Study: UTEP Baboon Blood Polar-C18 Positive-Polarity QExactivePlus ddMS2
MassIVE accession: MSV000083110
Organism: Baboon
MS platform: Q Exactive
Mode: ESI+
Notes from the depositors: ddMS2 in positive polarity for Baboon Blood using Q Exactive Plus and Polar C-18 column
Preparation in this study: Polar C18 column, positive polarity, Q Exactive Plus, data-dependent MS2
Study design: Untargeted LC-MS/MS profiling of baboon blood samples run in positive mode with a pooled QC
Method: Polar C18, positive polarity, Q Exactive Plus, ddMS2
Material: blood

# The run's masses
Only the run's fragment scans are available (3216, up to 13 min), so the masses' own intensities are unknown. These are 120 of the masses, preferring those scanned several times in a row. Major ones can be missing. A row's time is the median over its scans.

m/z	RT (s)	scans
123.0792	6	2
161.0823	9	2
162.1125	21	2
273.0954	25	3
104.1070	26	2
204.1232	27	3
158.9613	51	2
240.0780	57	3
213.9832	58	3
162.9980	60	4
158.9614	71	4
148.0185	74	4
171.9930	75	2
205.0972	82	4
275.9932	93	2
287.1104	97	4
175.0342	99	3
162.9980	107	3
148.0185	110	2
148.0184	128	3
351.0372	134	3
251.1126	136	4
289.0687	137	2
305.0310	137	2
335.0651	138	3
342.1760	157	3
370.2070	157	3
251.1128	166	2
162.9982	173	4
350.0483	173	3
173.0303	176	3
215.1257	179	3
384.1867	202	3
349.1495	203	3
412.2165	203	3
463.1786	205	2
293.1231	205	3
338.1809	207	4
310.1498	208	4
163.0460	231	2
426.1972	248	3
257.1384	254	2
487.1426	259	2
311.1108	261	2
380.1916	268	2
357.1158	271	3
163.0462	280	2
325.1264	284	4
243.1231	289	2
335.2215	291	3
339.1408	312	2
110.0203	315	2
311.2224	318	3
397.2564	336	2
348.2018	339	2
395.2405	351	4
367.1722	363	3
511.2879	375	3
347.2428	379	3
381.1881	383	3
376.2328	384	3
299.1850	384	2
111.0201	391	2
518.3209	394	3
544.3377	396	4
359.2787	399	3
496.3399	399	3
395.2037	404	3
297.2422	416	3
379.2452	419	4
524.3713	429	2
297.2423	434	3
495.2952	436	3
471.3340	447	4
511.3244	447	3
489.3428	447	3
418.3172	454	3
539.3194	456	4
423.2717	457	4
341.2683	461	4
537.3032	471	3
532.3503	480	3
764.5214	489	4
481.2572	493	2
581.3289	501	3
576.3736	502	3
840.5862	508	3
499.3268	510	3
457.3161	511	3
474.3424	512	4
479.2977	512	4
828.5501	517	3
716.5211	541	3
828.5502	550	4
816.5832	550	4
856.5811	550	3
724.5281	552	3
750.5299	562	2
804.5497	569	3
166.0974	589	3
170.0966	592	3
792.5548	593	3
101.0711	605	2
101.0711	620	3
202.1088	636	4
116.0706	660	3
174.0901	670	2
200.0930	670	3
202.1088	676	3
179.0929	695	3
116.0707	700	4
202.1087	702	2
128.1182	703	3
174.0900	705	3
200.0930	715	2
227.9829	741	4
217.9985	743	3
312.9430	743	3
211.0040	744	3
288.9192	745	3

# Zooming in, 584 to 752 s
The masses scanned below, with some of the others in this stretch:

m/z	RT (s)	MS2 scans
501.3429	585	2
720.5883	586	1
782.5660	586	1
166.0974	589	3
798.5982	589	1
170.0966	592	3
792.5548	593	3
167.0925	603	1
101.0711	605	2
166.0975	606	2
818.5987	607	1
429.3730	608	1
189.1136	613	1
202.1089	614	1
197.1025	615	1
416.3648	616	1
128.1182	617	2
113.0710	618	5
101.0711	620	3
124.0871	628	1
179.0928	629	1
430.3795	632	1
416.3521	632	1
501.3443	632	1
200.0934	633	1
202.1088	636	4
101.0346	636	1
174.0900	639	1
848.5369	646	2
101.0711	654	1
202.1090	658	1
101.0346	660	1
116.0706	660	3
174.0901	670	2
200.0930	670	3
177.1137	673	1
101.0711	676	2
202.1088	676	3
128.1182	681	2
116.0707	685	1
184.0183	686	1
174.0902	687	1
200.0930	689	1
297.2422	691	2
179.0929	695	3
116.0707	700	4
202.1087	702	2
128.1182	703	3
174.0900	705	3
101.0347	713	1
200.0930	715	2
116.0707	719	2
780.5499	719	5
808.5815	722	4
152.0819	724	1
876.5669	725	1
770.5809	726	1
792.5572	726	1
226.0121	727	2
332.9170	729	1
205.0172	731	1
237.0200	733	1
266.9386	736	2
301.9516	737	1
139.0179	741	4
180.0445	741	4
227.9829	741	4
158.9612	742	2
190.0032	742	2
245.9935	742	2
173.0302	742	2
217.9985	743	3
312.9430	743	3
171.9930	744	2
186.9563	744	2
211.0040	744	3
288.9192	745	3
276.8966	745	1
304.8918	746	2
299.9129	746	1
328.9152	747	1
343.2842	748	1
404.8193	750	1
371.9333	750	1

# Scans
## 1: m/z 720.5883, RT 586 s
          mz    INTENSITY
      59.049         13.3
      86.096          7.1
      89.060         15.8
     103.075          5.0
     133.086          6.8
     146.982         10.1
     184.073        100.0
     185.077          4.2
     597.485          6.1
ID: Likely the lipid PC O-32:0 (C40H82NO7P, [M+H]+). (p = 0.85).
Peak assignments:
- 597.485: C32H70O7P+
- 184.073: C5H15NO4P+
- 103.075: C5H11O2+
- 86.096: C5H12N+
- 59.049: C3H7O+

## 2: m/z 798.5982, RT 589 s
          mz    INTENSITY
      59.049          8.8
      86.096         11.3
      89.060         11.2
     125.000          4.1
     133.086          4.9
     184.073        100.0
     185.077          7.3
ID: The ion is C45H85NO8P+. (p = 0.99). Class: Glycerophospholipids.
Peak assignments:
- 184.073: C5H15NO4P+
- 125.000: C2H6O4P+
- 86.096: C5H12N+
- 59.049: C3H7O+

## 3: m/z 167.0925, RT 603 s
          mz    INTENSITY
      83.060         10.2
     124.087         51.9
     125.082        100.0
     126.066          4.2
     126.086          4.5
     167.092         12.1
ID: Ion C7H11N4O+, likely [M+H]+ of C7H10N4O; structure open. (p = 0.94). Class: Organonitrogen compounds.
Possible structures for C7H10N4O [M+H]+ (probability):
- CC(=O)Nc1nc(C)nc(C)n1 (in silico): 0.06
- CC(=O)Nc1nnc(C)c(C)n1 (in silico): 0.05
- N-[6-(methylamino)pyrimidin-4-yl]acetamide, CNc1cc(NC(C)=O)ncn1: 0.04
- other: 0.85
Peak assignments:
- 167.092: C7H11N4O+ precursor
- 126.066: C5H8N3O+
- 125.082: C5H9N4+
- 124.087: C6H10N3+
- 83.060: C4H7N2+

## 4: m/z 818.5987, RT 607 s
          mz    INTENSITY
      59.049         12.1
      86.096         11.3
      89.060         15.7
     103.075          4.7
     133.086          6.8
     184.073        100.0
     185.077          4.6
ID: Low-mass fragments fit 133.086 C6H13O3+, 89.060 C4H9O2+, 86.096 C5H12N+, 59.049 C3H7O+. Possible markers: 89.060 (polyethylene glycol unit).

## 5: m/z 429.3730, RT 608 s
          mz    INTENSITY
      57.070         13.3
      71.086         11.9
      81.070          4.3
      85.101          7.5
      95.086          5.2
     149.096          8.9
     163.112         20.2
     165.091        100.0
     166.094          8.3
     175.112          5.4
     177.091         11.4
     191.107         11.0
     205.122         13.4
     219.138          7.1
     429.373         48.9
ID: The ion is C29H49O2+. (p = 0.99). Class: Prenol lipids.
Peak assignments:
- 429.373: C29H49O2+ precursor
- 219.138: C14H19O2+
- 205.122: C13H17O2+
- 191.107: C12H15O2+
- 177.091: C11H13O2+
- 175.112: C12H15O+
- 165.091: C10H13O2+
- 163.112: C11H15O+
- 149.096: C10H13O+
- 95.086: C7H11+
- 85.101: C6H13+
- 81.070: C6H9+
- 71.086: C5H11+
- 57.070: C4H9+

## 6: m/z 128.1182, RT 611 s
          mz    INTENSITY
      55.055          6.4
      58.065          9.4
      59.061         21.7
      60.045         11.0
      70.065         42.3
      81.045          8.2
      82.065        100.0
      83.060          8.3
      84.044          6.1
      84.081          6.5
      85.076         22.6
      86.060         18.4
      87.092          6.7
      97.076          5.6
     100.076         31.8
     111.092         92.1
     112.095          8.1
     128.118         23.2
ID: The ion is C6H14N3+. (p = 1.00).
Peak assignments:
- 128.118: C6H14N3+ precursor
- 111.092: C6H11N2+
- 97.076: C5H9N2+
- 87.092: C4H11N2+
- 85.076: C4H9N2+
- 84.081: C5H10N+
- 83.060: C4H7N2+
- 82.065: C5H8N+
- 70.065: C4H8N+
- 59.061: C2H7N2+
- 58.065: C3H8N+
- 55.055: C4H7+

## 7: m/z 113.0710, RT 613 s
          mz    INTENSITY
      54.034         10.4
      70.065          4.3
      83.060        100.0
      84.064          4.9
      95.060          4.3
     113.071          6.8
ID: The ion is C5H9N2O+. (p = 1.00).
Possible structures for C5H8N2O [M+H]+ (probability):
- 2H-pyrimidin-1-ylmethanol, OCN1C=CC=NC1: 0.24
- N#CCCN1COC1 (in silico): 0.03
- other: 0.73
Peak assignments:
- 113.071: C5H9N2O+ precursor
- 95.060: C5H7N2+
- 83.060: C4H7N2+
- 70.065: C4H8N+
- 54.034: C3H4N+

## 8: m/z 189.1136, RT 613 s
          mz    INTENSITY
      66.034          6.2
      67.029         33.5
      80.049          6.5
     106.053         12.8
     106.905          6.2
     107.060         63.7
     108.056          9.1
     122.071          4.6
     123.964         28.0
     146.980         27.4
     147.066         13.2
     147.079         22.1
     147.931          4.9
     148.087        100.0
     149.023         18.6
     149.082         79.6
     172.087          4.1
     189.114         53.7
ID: The ion is C10H13N4+. (p = 0.97).
Peak assignments:
- 189.114: C10H13N4+ precursor
- 172.087: C10H10N3+
- 149.082: C7H9N4+
- 148.087: C8H10N3+
- 147.079: C8H9N3+•
- 147.066: C7H7N4+
- 122.071: C6H8N3+
- 108.056: C5H6N3+
- 107.060: C6H7N2+
- 106.053: C6H6N2+•
- 80.049: C5H6N+
- 67.029: C3H3N2+
- 66.034: C4H4N+

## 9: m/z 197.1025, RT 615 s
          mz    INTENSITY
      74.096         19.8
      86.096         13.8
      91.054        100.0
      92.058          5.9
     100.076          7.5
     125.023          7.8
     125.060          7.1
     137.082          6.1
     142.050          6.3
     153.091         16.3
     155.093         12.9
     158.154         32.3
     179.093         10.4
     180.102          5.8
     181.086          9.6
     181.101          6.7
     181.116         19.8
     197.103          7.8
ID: Ion formula probably C8H13N4O2+. This ion alone may not settle the call. (p = 0.51).
Peak assignments:
- 197.103: C8H13N4O2+ precursor
- 179.093: C8H11N4O+
- 155.093: C6H11N4O+
- 137.082: C6H9N4+
- 100.076: C5H10NO+
- 86.096: C5H12N+

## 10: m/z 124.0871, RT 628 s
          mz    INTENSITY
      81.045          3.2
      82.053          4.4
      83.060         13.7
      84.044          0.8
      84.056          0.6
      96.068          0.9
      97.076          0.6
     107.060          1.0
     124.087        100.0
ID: The ion is C6H10N3+. (p = 1.00).
Peak assignments:
- 124.087: C6H10N3+ precursor
- 107.060: C6H7N2+
- 97.076: C5H9N2+
- 83.060: C4H7N2+
- 81.045: C4H5N2+

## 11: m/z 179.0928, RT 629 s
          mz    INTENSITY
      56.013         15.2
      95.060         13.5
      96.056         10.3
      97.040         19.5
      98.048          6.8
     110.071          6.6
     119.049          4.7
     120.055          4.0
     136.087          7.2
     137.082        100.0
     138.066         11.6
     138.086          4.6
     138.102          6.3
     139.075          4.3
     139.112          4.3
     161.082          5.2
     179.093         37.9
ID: The ion is C8H11N4O+. (p = 0.97).
Peak assignments:
- 179.093: C8H11N4O+ precursor
- 161.082: C8H9N4+
- 138.066: C6H8N3O+
- 137.082: C6H9N4+
- 136.087: C7H10N3+
- 120.055: C6H6N3+
- 110.071: C5H8N3+
- 97.040: C4H5N2O+
- 96.056: C4H6N3+
- 95.060: C5H7N2+
- 56.013: C2H2NO+

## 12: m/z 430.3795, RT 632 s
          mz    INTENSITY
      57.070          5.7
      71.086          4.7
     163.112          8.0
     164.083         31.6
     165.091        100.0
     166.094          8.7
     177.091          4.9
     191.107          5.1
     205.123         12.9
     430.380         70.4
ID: Low-mass fragments fit 163.112 C11H15O+, 57.070 C4H9+. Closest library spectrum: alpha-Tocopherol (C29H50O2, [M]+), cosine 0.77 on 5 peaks; too weak to name it.

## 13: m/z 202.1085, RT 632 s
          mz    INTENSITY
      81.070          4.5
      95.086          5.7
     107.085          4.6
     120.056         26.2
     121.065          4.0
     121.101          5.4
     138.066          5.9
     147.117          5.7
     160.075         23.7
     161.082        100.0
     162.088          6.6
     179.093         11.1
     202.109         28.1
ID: The ion is C10H12N5+. (p = 0.99).
Peak assignments:
- 202.109: C10H12N5+ precursor
- 161.082: C8H9N4+
- 160.075: C8H8N4+•
- 120.056: C6H6N3+
- 81.070: C6H9+

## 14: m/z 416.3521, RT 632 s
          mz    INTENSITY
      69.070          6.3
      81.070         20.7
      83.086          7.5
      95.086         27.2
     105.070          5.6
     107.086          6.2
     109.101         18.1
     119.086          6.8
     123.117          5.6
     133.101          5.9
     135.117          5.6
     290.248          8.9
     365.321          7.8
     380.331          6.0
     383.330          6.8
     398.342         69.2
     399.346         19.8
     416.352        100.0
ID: Ion C27H46NO2+, likely [M+H]+ of C27H45NO2; structure open. (p = 0.88). Class: Steroids and steroid derivatives.
Possible structures for C27H45NO2 [M+H]+ (probability):
- CC(C)CCCC(C)C1CCC2C3CCC4CC(=NO)C5OC5C4(C)C3CCC12C: 0.20
- CC(C)CCCC(C)C1CCC2C3C(=NO)C=C4CC(O)CCC4(C)C3CCC12C: 0.16
- CC(C)CCCC(C)C1CCC2C3C(C=NO)=C4CC(O)CCC4(C)C3CCC12C: 0.04
- CC(C)CCCC(C)C1CCC2C3CC(=NO)C4CC(=O)CCC4(C)C3CCC12C (in silico): 0.04
- other: 0.56
Peak assignments:
- 416.352: C27H46NO2+ precursor
- 398.342: C27H44NO+
- 380.331: C27H42N+
- 290.248: C19H32NO+
- 135.117: C10H15+
- 133.101: C10H13+
- 123.117: C9H15+
- 119.086: C9H11+
- 109.101: C8H13+
- 107.086: C8H11+
- 105.070: C8H9+
- 95.086: C7H11+
- 83.086: C6H11+
- 81.070: C6H9+
- 69.070: C5H9+

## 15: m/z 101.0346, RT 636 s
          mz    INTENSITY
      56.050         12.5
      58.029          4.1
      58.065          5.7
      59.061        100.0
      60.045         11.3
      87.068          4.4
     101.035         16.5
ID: Ion C3H5N2O2+, likely [M+H]+ of C3H4N2O2; structure open. Much of the strong signal is not assigned to this ion.

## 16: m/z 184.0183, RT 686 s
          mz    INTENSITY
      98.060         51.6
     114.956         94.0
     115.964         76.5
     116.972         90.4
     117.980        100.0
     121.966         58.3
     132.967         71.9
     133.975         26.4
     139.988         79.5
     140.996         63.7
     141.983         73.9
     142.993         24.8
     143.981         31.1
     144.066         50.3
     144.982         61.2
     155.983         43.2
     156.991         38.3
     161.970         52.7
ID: Likely inorganic or metal-containing ion. (p = 0.80)

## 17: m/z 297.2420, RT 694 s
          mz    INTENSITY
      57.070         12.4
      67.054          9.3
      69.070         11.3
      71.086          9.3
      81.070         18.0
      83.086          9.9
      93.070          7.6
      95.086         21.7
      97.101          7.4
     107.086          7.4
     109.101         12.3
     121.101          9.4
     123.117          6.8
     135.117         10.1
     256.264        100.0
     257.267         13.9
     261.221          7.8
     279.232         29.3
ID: The ion is C18H33O3+. (p = 1.00).
Peak assignments:
- 279.232: C18H31O2+
- 261.221: C18H29O+
- 135.117: C10H15+
- 123.117: C9H15+
- 121.101: C9H13+
- 109.101: C8H13+
- 107.086: C8H11+
- 97.101: C7H13+
- 95.086: C7H11+
- 93.070: C7H9+
- 83.086: C6H11+
- 81.070: C6H9+
- 71.086: C5H11+
- 69.070: C5H9+
- 67.054: C5H7+
- 57.070: C4H9+

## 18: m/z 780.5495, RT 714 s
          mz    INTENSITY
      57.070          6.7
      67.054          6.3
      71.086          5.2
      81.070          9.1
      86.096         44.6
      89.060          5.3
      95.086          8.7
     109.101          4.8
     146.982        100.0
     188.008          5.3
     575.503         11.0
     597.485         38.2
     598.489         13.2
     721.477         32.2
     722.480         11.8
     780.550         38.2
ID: Ion C42H80NNaO8P+, likely [M+Na]+ of C42H80NO8P; structure open. (p = 0.88). Class: Glycerophospholipids.
Peak assignments:
- 780.550: C42H80NNaO8P+ precursor
- 721.477: C39H71NaO8P+
- 188.008: C4H8NNaO4P+
- 146.982: C2H5NaO4P+
- 109.101: C8H13+
- 95.086: C7H11+
- 86.096: C5H12N+
- 81.070: C6H9+
- 71.086: C5H11+
- 67.054: C5H7+
- 57.070: C4H9+

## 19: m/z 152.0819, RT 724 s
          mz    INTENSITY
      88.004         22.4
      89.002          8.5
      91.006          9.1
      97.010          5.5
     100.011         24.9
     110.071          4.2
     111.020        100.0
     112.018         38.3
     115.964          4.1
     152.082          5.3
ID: Ion formula probably C7H10N3O+. The call may need more than this one scan. Much of the strong signal is not assigned to this ion.

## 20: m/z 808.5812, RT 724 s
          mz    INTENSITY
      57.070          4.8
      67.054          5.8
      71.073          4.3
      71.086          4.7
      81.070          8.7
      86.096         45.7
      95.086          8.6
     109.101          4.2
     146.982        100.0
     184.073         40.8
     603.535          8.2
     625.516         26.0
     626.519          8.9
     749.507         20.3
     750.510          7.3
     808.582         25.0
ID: Ion formula probably C44H84NNaO8P+. (p = 0.77). Class: Glycerophospholipids.
Peak assignments:
- 808.582: C44H84NNaO8P+ precursor
- 749.507: C41H75NaO8P+
- 146.982: C2H5NaO4P+
- 109.101: C8H13+
- 95.086: C7H11+
- 86.096: C5H12N+
- 81.070: C6H9+
- 71.086: C5H11+
- 67.054: C5H7+
- 57.070: C4H9+

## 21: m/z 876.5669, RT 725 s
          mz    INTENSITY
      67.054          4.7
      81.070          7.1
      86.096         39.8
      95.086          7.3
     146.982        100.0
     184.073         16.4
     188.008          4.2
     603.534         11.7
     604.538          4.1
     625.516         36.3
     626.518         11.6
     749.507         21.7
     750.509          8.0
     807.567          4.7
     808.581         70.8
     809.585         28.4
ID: Low-mass fragments fit 95.086 C7H11+, 86.096 C5H12N+, 81.070 C6H9+.

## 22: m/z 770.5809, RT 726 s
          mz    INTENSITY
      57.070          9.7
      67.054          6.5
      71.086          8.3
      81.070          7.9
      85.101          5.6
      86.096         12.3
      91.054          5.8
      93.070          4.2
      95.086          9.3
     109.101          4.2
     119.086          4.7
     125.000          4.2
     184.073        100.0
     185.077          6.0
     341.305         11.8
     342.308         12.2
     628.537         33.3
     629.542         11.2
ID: Low-mass fragments fit 95.086 C7H11+, 91.054 C7H7+, 86.096 C5H12N+, 85.101 C6H13+, 81.070 C6H9+, 71.086 C5H11+, 67.054 C5H7+, 57.070 C4H9+.

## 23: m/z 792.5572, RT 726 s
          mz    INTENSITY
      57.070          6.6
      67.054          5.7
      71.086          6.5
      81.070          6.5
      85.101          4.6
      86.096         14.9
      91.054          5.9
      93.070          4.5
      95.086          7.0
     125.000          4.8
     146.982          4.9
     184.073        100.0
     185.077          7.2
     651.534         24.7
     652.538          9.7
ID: Ion formula probably C45H79NO8P+. (p = 0.85). Class: Glycerophospholipids.
Peak assignments:
- 651.534: C43H71O4+
- 184.073: C5H15NO4P+
- 125.000: C2H6O4P+
- 95.086: C7H11+
- 93.070: C7H9+
- 91.054: C7H7+
- 86.096: C5H12N+
- 85.101: C6H13+
- 81.070: C6H9+
- 71.086: C5H11+
- 67.054: C5H7+
- 57.070: C4H9+

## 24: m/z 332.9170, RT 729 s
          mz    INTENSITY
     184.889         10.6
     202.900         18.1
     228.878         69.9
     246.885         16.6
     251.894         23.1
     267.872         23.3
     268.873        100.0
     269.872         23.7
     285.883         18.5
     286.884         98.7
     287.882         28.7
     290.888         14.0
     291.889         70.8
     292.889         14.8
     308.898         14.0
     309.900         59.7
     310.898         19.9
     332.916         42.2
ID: Likely inorganic or metal-containing ion. (p = 0.80)

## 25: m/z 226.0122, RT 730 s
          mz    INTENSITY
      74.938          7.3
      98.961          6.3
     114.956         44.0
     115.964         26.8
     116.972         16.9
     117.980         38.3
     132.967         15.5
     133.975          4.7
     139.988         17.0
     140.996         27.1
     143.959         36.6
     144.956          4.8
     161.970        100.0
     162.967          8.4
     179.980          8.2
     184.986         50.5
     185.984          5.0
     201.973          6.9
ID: Likely inorganic or metal-containing ion. (p = 0.80)

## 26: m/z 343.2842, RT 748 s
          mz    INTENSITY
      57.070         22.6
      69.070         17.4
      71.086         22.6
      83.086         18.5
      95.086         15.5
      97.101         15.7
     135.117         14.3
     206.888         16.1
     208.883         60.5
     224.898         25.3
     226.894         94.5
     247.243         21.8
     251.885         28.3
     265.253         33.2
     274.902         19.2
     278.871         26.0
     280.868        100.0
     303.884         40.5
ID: Ion formula probably C20H39O4+. Much of the strong signal is not assigned to this ion.

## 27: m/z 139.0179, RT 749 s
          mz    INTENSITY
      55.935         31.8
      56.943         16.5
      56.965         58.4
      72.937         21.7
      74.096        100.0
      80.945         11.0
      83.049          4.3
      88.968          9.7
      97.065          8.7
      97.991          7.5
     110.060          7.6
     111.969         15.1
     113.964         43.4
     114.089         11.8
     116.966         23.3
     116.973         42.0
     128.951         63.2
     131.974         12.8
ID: Likely inorganic or metal-containing ion. (p = 0.80)

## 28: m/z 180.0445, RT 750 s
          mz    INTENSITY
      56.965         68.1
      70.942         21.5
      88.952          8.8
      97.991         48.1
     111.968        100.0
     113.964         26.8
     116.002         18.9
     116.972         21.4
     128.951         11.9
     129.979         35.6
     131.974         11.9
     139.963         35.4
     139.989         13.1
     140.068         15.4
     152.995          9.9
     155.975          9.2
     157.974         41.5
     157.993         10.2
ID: Reads as calcium adduct ion (CaC6H10N3O+). This scan alone may not settle the call. (p = 0.92)

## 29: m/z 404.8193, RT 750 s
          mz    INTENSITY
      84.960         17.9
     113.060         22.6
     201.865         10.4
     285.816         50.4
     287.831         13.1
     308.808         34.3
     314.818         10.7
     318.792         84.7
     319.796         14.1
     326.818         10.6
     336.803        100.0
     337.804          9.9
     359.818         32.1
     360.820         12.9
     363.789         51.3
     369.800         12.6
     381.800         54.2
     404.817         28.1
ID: Likely inorganic or metal-containing ion. (p = 0.80)

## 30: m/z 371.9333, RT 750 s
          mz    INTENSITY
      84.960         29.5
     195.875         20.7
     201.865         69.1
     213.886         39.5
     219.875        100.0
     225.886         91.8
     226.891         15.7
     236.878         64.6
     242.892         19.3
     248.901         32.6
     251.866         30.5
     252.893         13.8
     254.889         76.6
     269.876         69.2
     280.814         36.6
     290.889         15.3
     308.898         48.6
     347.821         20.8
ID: Likely inorganic or metal-containing ion. (p = 0.80)

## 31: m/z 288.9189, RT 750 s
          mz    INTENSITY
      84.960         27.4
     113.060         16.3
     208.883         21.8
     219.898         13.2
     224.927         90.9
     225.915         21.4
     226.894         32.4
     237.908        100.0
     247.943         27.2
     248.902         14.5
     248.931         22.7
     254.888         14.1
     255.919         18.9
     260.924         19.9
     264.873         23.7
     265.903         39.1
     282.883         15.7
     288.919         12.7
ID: Likely inorganic or metal-containing ion. (p = 0.80)

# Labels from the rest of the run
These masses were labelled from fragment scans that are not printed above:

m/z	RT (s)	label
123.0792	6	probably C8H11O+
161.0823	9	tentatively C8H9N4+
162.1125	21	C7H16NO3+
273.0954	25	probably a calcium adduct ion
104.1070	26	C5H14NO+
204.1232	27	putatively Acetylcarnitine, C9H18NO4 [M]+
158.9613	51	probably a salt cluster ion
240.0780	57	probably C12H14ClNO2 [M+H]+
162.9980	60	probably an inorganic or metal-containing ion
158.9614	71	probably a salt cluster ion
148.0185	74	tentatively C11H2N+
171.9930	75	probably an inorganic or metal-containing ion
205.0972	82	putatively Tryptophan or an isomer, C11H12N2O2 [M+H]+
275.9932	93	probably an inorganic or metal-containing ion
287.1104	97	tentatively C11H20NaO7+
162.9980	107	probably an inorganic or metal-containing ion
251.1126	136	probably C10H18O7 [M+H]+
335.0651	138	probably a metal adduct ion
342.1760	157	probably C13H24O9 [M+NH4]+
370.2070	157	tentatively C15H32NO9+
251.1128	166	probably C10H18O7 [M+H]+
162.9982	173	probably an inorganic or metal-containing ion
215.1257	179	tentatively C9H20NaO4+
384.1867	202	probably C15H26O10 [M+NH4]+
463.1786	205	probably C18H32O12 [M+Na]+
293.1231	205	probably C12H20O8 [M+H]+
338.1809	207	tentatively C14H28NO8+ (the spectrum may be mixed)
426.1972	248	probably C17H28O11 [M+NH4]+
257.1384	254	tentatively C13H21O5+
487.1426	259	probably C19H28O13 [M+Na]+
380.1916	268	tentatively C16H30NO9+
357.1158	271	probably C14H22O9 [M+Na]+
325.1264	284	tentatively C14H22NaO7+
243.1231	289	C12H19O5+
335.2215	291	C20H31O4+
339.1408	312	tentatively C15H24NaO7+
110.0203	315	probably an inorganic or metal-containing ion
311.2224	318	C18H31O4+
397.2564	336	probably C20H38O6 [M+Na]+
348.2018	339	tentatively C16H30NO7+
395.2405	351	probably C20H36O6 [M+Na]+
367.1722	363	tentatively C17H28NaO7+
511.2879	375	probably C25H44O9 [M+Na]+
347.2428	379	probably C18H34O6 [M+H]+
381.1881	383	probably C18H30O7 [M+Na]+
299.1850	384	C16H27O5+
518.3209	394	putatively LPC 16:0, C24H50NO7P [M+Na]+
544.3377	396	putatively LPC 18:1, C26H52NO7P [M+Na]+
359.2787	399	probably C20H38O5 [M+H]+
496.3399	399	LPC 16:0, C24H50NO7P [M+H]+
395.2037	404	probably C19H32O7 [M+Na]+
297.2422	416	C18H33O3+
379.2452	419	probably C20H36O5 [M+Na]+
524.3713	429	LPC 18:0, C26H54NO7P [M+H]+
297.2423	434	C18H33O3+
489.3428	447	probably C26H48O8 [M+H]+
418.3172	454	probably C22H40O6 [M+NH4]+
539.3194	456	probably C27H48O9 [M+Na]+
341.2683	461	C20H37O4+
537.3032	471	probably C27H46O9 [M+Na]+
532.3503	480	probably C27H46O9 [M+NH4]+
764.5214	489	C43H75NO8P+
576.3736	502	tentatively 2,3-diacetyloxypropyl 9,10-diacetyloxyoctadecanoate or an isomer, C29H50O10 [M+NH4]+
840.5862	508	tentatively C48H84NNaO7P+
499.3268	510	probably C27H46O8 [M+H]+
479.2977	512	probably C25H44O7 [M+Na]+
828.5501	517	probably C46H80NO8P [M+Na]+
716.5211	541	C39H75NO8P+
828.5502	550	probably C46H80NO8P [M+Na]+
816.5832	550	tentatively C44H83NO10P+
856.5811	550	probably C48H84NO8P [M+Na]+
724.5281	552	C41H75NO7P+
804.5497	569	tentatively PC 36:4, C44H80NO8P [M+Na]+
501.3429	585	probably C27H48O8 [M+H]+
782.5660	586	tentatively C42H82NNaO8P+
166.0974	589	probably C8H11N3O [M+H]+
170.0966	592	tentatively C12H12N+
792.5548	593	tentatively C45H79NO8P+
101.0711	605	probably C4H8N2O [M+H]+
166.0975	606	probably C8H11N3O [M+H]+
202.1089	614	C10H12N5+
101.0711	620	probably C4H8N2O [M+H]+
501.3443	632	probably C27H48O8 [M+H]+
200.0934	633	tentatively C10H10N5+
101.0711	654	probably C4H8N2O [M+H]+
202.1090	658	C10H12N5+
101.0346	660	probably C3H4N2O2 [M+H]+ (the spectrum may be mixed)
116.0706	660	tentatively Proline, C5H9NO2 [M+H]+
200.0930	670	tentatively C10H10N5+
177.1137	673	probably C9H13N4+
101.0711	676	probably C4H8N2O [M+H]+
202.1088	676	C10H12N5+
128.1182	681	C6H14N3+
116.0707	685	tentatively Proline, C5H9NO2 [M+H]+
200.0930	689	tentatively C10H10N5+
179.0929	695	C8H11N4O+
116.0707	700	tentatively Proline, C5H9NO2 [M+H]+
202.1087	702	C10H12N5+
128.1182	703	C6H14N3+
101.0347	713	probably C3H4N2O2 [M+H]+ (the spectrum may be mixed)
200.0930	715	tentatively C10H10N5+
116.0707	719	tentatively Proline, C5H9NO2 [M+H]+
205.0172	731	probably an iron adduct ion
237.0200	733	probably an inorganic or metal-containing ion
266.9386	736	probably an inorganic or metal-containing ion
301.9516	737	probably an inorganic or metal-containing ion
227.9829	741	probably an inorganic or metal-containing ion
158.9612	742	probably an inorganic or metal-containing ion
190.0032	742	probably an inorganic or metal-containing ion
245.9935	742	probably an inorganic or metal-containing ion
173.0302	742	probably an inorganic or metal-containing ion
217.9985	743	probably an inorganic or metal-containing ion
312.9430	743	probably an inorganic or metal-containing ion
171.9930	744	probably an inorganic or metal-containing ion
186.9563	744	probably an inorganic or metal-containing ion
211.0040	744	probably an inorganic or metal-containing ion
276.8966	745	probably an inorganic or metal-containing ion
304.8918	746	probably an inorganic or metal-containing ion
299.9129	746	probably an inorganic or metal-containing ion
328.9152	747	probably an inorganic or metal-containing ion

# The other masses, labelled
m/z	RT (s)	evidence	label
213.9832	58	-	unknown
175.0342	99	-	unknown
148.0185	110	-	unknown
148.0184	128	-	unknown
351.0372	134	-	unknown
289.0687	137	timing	probably [M+K]+ of the molecule that gives 251.1126 (C10H18O7)
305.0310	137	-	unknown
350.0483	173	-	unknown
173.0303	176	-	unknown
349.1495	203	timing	probably [M+H-H2O]+ of the molecule that gives 384.1867 (C15H26O10)
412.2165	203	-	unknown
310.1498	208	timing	probably [M+NH4]+ of the molecule that gives 293.1231 (C12H20O8)
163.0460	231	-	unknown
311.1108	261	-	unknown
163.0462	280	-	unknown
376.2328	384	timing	probably [M+NH4]+ of the molecule that gives 381.1881 (C18H30O7)
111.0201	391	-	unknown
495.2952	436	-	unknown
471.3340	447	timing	probably [M+H-H2O]+ of the molecule that gives 489.3428 (C26H48O8)
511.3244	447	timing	probably [M+Na]+ of the molecule that gives 489.3428 (C26H48O8)
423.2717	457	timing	probably [M+Na]+ of the molecule that gives 418.3172 (C22H40O6)
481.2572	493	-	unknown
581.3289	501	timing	probably [M+Na]+ of the molecule that gives 576.3736 (C29H50O10)
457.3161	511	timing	probably [M+H]+ of the molecule that gives 479.2977 (C25H44O7)
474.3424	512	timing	probably [M+NH4]+ of the molecule that gives 479.2977 (C25H44O7)
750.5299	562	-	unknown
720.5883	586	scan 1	likely PC O-32:0, C40H82NO7P [M+H]+
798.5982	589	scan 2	C45H85NO8P+
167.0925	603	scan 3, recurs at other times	probably C7H10N4O [M+H]+ (perhaps background, or a peak's tail)
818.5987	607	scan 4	unknown
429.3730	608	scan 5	C29H49O2+
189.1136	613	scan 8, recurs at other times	C10H13N4+ (perhaps background, or a peak's tail)
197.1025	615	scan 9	tentatively C8H13N4O2+
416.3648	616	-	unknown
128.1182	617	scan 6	C6H14N3+
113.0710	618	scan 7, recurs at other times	C5H9N2O+ (perhaps background, or a peak's tail)
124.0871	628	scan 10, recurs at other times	C6H10N3+ (perhaps background, or a peak's tail)
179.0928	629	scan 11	C8H11N4O+
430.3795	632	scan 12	unknown
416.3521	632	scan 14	probably C27H45NO2 [M+H]+
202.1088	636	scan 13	C10H12N5+
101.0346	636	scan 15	probably C3H4N2O2 [M+H]+ (the spectrum may be mixed)
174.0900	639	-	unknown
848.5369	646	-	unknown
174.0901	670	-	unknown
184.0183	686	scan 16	probably an inorganic or metal-containing ion
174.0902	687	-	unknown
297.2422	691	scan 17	C18H33O3+
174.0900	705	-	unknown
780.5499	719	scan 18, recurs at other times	probably C42H80NO8P [M+Na]+ (perhaps background, or a peak's tail)
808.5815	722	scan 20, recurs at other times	tentatively C44H84NNaO8P+ (perhaps background, or a peak's tail)
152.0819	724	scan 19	tentatively C7H10N3O+ (the spectrum may be mixed)
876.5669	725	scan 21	unknown
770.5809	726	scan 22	unknown
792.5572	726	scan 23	tentatively C45H79NO8P+
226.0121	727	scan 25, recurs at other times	probably an inorganic or metal-containing ion (perhaps background, or a peak's tail)
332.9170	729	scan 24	probably an inorganic or metal-containing ion
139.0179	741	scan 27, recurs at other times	probably an inorganic or metal-containing ion (perhaps background, or a peak's tail)
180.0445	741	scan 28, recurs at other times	probably a calcium adduct ion (perhaps background, or a peak's tail)
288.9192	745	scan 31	probably an inorganic or metal-containing ion
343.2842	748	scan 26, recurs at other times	tentatively C20H39O4+ (the spectrum may be mixed) (perhaps background, or a peak's tail)
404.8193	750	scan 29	probably an inorganic or metal-containing ion
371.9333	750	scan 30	probably an inorganic or metal-containing ion

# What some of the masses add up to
- At 136 s, 2 masses probably come from one molecule, C10H18O7: 251.1126 [M+H]+ and 289.0687 [M+K]+.
- At 202 s, 2 masses probably come from one molecule, C15H26O10: 384.1867 [M+NH4]+ and 349.1495 [M+H-H2O]+.
- At 205 s, 2 masses probably come from one molecule, C12H20O8: 293.1231 [M+H]+ and 310.1498 [M+NH4]+.
- At 383 s, 2 masses probably come from one molecule, C18H30O7: 381.1881 [M+Na]+ and 376.2328 [M+NH4]+.
- At 447 s, 3 masses probably come from one molecule, C26H48O8: 489.3428 [M+H]+, 511.3244 [M+Na]+ and 471.3340 [M+H-H2O]+.
- At 454 s, 2 masses probably come from one molecule, C22H40O6: 418.3172 [M+NH4]+ and 423.2717 [M+Na]+.
- At 502 s, 2 masses probably come from one molecule, tentatively 2,3-diacetyloxypropyl 9,10-diacetyloxyoctadecanoate or an isomer (C29H50O10): 576.3736 [M+NH4]+ and 581.3289 [M+Na]+.
- At 512 s, 3 masses probably come from one molecule, C25H44O7: 479.2977 [M+Na]+, 457.3161 [M+H]+ and 474.3424 [M+NH4]+.